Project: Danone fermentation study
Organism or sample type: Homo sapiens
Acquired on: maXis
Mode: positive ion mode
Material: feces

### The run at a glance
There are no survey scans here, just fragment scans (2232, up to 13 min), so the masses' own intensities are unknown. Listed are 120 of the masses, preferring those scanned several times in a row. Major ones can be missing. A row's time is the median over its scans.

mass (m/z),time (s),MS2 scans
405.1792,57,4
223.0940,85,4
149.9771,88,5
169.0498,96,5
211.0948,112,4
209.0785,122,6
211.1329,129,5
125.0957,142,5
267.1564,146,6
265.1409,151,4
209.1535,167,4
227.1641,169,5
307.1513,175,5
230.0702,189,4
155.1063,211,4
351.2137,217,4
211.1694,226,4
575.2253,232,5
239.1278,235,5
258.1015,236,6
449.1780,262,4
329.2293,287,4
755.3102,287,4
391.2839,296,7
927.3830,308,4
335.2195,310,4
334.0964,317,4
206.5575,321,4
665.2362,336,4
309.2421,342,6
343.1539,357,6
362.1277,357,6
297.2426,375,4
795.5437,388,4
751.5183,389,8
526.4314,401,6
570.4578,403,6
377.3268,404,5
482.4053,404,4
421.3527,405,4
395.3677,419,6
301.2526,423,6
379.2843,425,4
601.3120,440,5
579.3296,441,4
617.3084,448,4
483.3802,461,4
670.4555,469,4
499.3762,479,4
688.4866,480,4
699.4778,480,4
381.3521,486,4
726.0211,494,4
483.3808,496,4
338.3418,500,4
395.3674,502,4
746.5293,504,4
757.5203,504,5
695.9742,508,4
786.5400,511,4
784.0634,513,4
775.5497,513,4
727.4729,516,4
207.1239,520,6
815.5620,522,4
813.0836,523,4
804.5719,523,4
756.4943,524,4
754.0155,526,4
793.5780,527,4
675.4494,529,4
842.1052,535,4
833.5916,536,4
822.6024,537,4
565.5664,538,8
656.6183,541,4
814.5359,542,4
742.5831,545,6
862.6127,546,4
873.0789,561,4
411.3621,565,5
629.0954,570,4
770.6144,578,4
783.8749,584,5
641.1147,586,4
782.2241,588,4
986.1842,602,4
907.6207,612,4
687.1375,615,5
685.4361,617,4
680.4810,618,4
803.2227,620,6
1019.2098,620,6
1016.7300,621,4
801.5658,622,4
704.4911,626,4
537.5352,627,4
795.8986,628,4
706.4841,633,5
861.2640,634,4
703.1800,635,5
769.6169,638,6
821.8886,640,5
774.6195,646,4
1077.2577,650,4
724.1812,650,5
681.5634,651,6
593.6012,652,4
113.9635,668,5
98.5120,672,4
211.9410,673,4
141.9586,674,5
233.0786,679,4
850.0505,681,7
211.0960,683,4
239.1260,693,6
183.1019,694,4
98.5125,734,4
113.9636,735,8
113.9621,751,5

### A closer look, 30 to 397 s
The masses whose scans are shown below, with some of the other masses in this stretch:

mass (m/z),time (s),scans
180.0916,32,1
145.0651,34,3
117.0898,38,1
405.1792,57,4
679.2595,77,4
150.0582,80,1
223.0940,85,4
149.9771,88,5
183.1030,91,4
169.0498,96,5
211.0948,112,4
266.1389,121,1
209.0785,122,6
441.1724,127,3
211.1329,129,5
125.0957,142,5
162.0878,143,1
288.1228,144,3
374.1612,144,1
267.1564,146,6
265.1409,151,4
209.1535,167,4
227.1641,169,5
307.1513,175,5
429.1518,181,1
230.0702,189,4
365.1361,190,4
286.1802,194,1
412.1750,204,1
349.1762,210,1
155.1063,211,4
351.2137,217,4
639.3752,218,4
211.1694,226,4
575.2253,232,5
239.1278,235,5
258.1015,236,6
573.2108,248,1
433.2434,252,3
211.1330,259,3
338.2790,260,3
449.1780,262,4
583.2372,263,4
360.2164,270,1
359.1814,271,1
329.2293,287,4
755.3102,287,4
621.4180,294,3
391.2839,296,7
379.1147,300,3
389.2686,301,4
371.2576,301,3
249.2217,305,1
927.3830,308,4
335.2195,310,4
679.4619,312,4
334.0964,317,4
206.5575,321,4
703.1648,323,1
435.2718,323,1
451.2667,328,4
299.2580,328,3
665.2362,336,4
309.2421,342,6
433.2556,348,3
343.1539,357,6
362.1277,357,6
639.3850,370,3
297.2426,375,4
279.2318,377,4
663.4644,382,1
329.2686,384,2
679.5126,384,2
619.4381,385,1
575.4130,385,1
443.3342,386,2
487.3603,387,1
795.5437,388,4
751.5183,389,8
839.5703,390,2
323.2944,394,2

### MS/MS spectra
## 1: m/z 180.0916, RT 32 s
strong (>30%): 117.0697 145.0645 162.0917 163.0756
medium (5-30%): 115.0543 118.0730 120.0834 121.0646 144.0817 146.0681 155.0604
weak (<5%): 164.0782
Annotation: Low-mass fragments fit 117.0697 C9H9+, 115.0543 C9H7+.

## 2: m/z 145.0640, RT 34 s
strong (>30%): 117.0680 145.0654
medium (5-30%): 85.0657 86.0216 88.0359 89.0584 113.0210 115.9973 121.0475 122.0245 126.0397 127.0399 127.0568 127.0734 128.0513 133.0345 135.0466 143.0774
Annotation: The ion is C10H9O+. This scan alone may not settle the call.

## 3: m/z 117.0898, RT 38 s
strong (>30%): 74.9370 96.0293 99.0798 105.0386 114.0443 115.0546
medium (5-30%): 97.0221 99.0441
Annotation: Mass differences fit H2O to 99.0798.

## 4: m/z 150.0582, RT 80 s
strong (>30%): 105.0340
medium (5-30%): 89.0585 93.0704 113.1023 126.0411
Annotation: Ion formula probably C5H12NO2S+.

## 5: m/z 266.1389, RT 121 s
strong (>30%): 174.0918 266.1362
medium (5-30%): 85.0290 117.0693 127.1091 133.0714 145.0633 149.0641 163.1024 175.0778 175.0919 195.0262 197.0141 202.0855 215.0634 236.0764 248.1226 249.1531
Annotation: Low-mass fragments fit 117.0693 C9H9+, 85.0290 C4H5O2+. Formula candidates: C14H20NO4+, score 0.13.

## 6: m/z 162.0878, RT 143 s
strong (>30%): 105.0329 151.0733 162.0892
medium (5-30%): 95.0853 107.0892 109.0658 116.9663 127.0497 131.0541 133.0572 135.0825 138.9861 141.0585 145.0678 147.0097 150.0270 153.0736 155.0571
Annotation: Mass differences fit H2O + NH3 to 127.0497. Low-mass fragments fit 95.0853 C7H11+.

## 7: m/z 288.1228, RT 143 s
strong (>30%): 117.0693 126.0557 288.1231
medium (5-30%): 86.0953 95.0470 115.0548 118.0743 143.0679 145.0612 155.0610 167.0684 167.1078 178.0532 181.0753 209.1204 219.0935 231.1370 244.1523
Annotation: C16H18NO4+; most likely C16H17NO4 as [M+H]+. No structure assigned.
Ranked candidates for C16H17NO4 [M+H]+:
  4-(3,4-dimethyl-2,5-dioxopyrrol-1-yl)-4-phenylbutanoic acid, CC1=C(C)C(=O)N(C(CCC(=O)O)c2ccccc2)C1=O, p=14%
  none of these, p=86%
Peaks:
  115.0548: C9H7+
  117.0693: C9H9+
  126.0557: C6H8NO2+
  209.1204: C15H15N+•
  288.1231: precursor

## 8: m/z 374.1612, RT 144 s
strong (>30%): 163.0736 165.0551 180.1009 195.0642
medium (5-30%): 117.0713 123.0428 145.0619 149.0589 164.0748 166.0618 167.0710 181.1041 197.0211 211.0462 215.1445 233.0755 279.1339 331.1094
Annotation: Low-mass fragments fit 167.0710 C9H11O3+.

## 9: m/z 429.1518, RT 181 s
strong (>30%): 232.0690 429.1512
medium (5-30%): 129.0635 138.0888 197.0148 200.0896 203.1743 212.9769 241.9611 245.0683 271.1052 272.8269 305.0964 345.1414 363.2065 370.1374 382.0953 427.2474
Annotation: Ion formula probably C21H26NaO8+. This scan alone may not settle the call.

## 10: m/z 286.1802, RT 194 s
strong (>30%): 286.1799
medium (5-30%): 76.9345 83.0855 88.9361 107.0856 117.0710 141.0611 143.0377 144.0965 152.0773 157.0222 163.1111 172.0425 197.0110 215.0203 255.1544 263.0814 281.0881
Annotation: Ion formula probably C18H24NO2+.

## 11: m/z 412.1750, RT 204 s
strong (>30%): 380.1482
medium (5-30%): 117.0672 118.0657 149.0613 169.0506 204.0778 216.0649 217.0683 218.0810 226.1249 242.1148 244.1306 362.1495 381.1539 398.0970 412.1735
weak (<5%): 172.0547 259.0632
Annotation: Ion formula probably C23H26NO6+.
Peaks:
  118.0657: C8H8N+
  216.0649: C12H10NO3+
  218.0810: C12H12NO3+
  380.1482: C22H22NO5+
  412.1735: precursor

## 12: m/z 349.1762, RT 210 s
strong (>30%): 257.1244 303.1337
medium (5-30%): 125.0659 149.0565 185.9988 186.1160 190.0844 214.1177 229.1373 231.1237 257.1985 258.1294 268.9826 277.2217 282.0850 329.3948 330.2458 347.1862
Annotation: Mass differences fit C2H6O to 303.1337.

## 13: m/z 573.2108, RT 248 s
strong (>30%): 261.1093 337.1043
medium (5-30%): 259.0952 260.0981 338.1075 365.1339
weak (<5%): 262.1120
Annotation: Formula candidates: C25H37N2O11S+, score 0.21.

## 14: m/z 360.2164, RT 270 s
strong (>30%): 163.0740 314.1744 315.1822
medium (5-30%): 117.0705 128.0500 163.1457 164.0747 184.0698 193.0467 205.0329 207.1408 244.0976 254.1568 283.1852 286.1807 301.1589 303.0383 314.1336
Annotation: Ion formula probably C21H30NO4+.

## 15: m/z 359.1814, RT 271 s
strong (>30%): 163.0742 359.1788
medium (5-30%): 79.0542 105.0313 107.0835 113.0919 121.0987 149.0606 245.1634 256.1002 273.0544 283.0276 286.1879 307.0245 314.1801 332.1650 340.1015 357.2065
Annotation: Low-mass fragments fit 79.0542 C6H7+.

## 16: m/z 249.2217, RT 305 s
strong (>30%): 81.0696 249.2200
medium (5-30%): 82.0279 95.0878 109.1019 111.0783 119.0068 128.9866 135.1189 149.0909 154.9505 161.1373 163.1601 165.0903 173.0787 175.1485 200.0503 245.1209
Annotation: The ion is C17H29O+.

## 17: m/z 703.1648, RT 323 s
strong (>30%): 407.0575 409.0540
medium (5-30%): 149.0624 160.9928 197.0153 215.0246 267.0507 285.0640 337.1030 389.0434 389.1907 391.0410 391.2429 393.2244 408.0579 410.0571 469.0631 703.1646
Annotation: Formula candidates: C28H35N2O17S+, score 0.59. Assuming C28H35N2O17S+: assigned ions: 409.0540 C13H17N2O11S+, 407.0575 C13H15N2O13+, 391.0410 C16H11N2O10+, 389.0434 C17H13N2O7S+, 285.0640 C9H17O8S+, 267.0507 C12H11O7+, 149.0624 C6H13O2S+.

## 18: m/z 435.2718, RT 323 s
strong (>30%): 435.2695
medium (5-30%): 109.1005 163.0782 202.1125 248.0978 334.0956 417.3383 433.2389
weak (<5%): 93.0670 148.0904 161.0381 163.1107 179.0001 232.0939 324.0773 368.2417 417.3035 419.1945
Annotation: Low-mass fragments fit 109.1005 C8H13+.

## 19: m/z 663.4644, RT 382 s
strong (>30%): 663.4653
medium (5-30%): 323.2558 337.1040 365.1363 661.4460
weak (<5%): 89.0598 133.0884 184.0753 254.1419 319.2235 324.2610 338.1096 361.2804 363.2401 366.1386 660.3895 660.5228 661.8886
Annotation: Ion formula probably C33H68NaO11+. Another ion of the same compound would help confirm this.

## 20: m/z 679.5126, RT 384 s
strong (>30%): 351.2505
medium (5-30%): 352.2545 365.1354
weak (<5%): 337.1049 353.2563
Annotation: Ion formula probably C38H72NaO8+. This scan alone may not settle the call.
Peaks:
  351.2505: C19H36NaO4+

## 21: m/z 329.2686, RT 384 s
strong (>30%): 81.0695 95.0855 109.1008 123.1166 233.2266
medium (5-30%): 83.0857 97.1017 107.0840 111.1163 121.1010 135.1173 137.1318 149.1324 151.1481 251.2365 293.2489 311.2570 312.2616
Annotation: Tentatively Avocadene 1-acetate, C=CCCCCCCCCCCCC(O)CC(O)COC(C)=O or a related isomer (C19H36O4, [M+H]+). Likely class: Fatty Acyls.
Peaks:
  81.0695: C6H9+
  83.0857: C6H11+
  95.0855: C7H11+
  97.1017: C7H13+
  109.1008: C8H13+
  111.1163: C8H15+
  121.1010: C9H13+
  123.1166: C9H15+
  135.1173: C10H15+
  137.1318: C10H17+
  149.1324: C11H17+
  151.1481: C11H19+
  233.2266: C17H29+
  251.2365: C17H31O+
  293.2489: C19H33O2+
  311.2570: C19H35O3+

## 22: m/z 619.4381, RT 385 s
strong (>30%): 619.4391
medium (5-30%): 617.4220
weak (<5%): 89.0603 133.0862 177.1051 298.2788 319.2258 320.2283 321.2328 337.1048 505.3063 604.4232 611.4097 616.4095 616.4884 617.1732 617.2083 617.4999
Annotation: Ion formula probably C31H64NaO10+. Another ion of the same compound would help confirm this.

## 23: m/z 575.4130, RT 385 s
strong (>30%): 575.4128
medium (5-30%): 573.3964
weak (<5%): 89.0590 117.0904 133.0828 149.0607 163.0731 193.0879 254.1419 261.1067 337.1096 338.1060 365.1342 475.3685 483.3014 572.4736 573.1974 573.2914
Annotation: Ion formula probably C29H60NaO9+. Another ion of the same compound would help confirm this.

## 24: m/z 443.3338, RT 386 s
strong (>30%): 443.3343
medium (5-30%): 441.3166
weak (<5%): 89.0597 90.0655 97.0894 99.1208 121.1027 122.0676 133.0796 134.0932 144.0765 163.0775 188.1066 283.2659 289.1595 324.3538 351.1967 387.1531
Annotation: Ion formula probably C23H48NaO6+. Another ion of the same compound would help confirm this.

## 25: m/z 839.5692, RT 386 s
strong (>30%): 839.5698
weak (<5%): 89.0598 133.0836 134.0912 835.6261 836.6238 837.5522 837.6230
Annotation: Ion formula probably C41H84NaO15+. Another ion of the same compound would help confirm this.

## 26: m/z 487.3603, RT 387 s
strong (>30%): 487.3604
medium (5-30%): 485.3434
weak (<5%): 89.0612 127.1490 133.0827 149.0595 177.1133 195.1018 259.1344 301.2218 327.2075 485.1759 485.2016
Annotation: Ion formula probably C25H52NaO7+. Another ion of the same compound would help confirm this.

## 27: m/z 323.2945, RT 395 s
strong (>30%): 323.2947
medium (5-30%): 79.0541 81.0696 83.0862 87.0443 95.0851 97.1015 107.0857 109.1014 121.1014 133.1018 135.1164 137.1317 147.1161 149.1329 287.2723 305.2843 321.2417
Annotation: The ion is C21H39O2+.
Peaks:
  79.0541: C6H7+
  81.0696: C6H9+
  83.0862: C6H11+
  87.0443: C4H7O2+
  95.0851: C7H11+
  97.1015: C7H13+
  107.0857: C8H11+
  109.1014: C8H13+
  121.1014: C9H13+
  133.1018: C10H13+
  135.1164: C10H15+
  137.1317: C10H17+
  147.1161: C11H15+
  149.1329: C11H17+
  287.2723: C21H35+
  305.2843: C21H37O+
  323.2947: precursor

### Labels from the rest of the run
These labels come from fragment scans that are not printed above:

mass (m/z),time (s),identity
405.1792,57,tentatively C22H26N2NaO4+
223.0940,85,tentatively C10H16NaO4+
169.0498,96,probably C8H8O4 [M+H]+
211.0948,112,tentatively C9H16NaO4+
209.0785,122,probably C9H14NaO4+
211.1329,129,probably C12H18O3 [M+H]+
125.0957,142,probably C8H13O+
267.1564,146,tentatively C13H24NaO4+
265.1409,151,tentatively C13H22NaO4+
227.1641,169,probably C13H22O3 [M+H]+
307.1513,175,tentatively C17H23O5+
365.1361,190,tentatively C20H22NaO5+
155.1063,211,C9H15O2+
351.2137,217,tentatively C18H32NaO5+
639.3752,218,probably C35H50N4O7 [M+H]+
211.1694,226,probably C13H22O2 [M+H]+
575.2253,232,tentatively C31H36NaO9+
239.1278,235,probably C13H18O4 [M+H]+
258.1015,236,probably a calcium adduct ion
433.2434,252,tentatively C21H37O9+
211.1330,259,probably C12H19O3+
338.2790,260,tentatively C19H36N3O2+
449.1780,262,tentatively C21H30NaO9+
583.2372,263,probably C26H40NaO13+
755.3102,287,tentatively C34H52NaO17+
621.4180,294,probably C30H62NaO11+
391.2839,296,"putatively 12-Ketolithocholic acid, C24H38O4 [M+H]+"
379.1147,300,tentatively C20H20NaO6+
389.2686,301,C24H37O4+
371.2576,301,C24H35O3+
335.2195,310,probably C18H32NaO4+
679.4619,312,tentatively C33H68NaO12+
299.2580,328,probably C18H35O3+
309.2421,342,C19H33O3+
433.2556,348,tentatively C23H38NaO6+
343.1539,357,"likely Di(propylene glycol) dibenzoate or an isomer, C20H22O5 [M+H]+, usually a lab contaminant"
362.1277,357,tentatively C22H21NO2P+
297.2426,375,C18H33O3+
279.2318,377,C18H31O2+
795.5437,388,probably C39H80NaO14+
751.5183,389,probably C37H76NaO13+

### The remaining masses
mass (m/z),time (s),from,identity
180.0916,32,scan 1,unassigned
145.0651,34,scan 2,probably C10H9O+
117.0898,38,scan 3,unassigned
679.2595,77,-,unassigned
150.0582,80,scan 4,tentatively C5H12NO2S+
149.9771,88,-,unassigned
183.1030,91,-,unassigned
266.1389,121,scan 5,unassigned
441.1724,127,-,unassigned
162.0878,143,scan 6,unassigned
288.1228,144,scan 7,probably C16H17NO4 [M+H]+
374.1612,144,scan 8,unassigned
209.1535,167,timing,probably [M+H-H2O]+ of the molecule that gives 227.1641 (C13H22O3)
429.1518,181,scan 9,tentatively C21H26NaO8+
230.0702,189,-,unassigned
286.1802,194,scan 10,tentatively C18H24NO2+
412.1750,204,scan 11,tentatively C23H26NO6+
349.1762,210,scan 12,unassigned
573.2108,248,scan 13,unassigned
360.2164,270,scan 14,tentatively C21H30NO4+
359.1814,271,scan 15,unassigned
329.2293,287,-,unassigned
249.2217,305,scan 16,probably C17H29O+
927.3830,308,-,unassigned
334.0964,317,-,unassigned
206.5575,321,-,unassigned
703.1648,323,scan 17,unassigned
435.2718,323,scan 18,unassigned
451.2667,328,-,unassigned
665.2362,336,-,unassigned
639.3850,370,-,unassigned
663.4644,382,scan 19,tentatively C33H68NaO11+
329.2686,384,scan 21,"tentatively Avocadene 1-acetate or an isomer, C19H36O4 [M+H]+"
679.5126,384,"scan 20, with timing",probably [2M+Na]+ of the molecule that gives 329.2686 (tentatively Avocadene 1-acetate or an isomer)
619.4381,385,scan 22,tentatively C31H64NaO10+
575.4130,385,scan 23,tentatively C29H60NaO9+
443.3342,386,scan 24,tentatively C23H48NaO6+
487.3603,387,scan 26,tentatively C25H52NaO7+
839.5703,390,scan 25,tentatively C41H84NaO15+
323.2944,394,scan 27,C21H39O2+

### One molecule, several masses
- At 169 s, 2 masses probably come from one molecule, C13H22O3: 227.1641 [M+H]+ and 209.1535 [M+H-H2O]+.
- At 384 s, 2 masses probably come from one molecule, tentatively Avocadene 1-acetate or an isomer (C19H36O4): 329.2686 [M+H]+ and 679.5126 [2M+Na]+.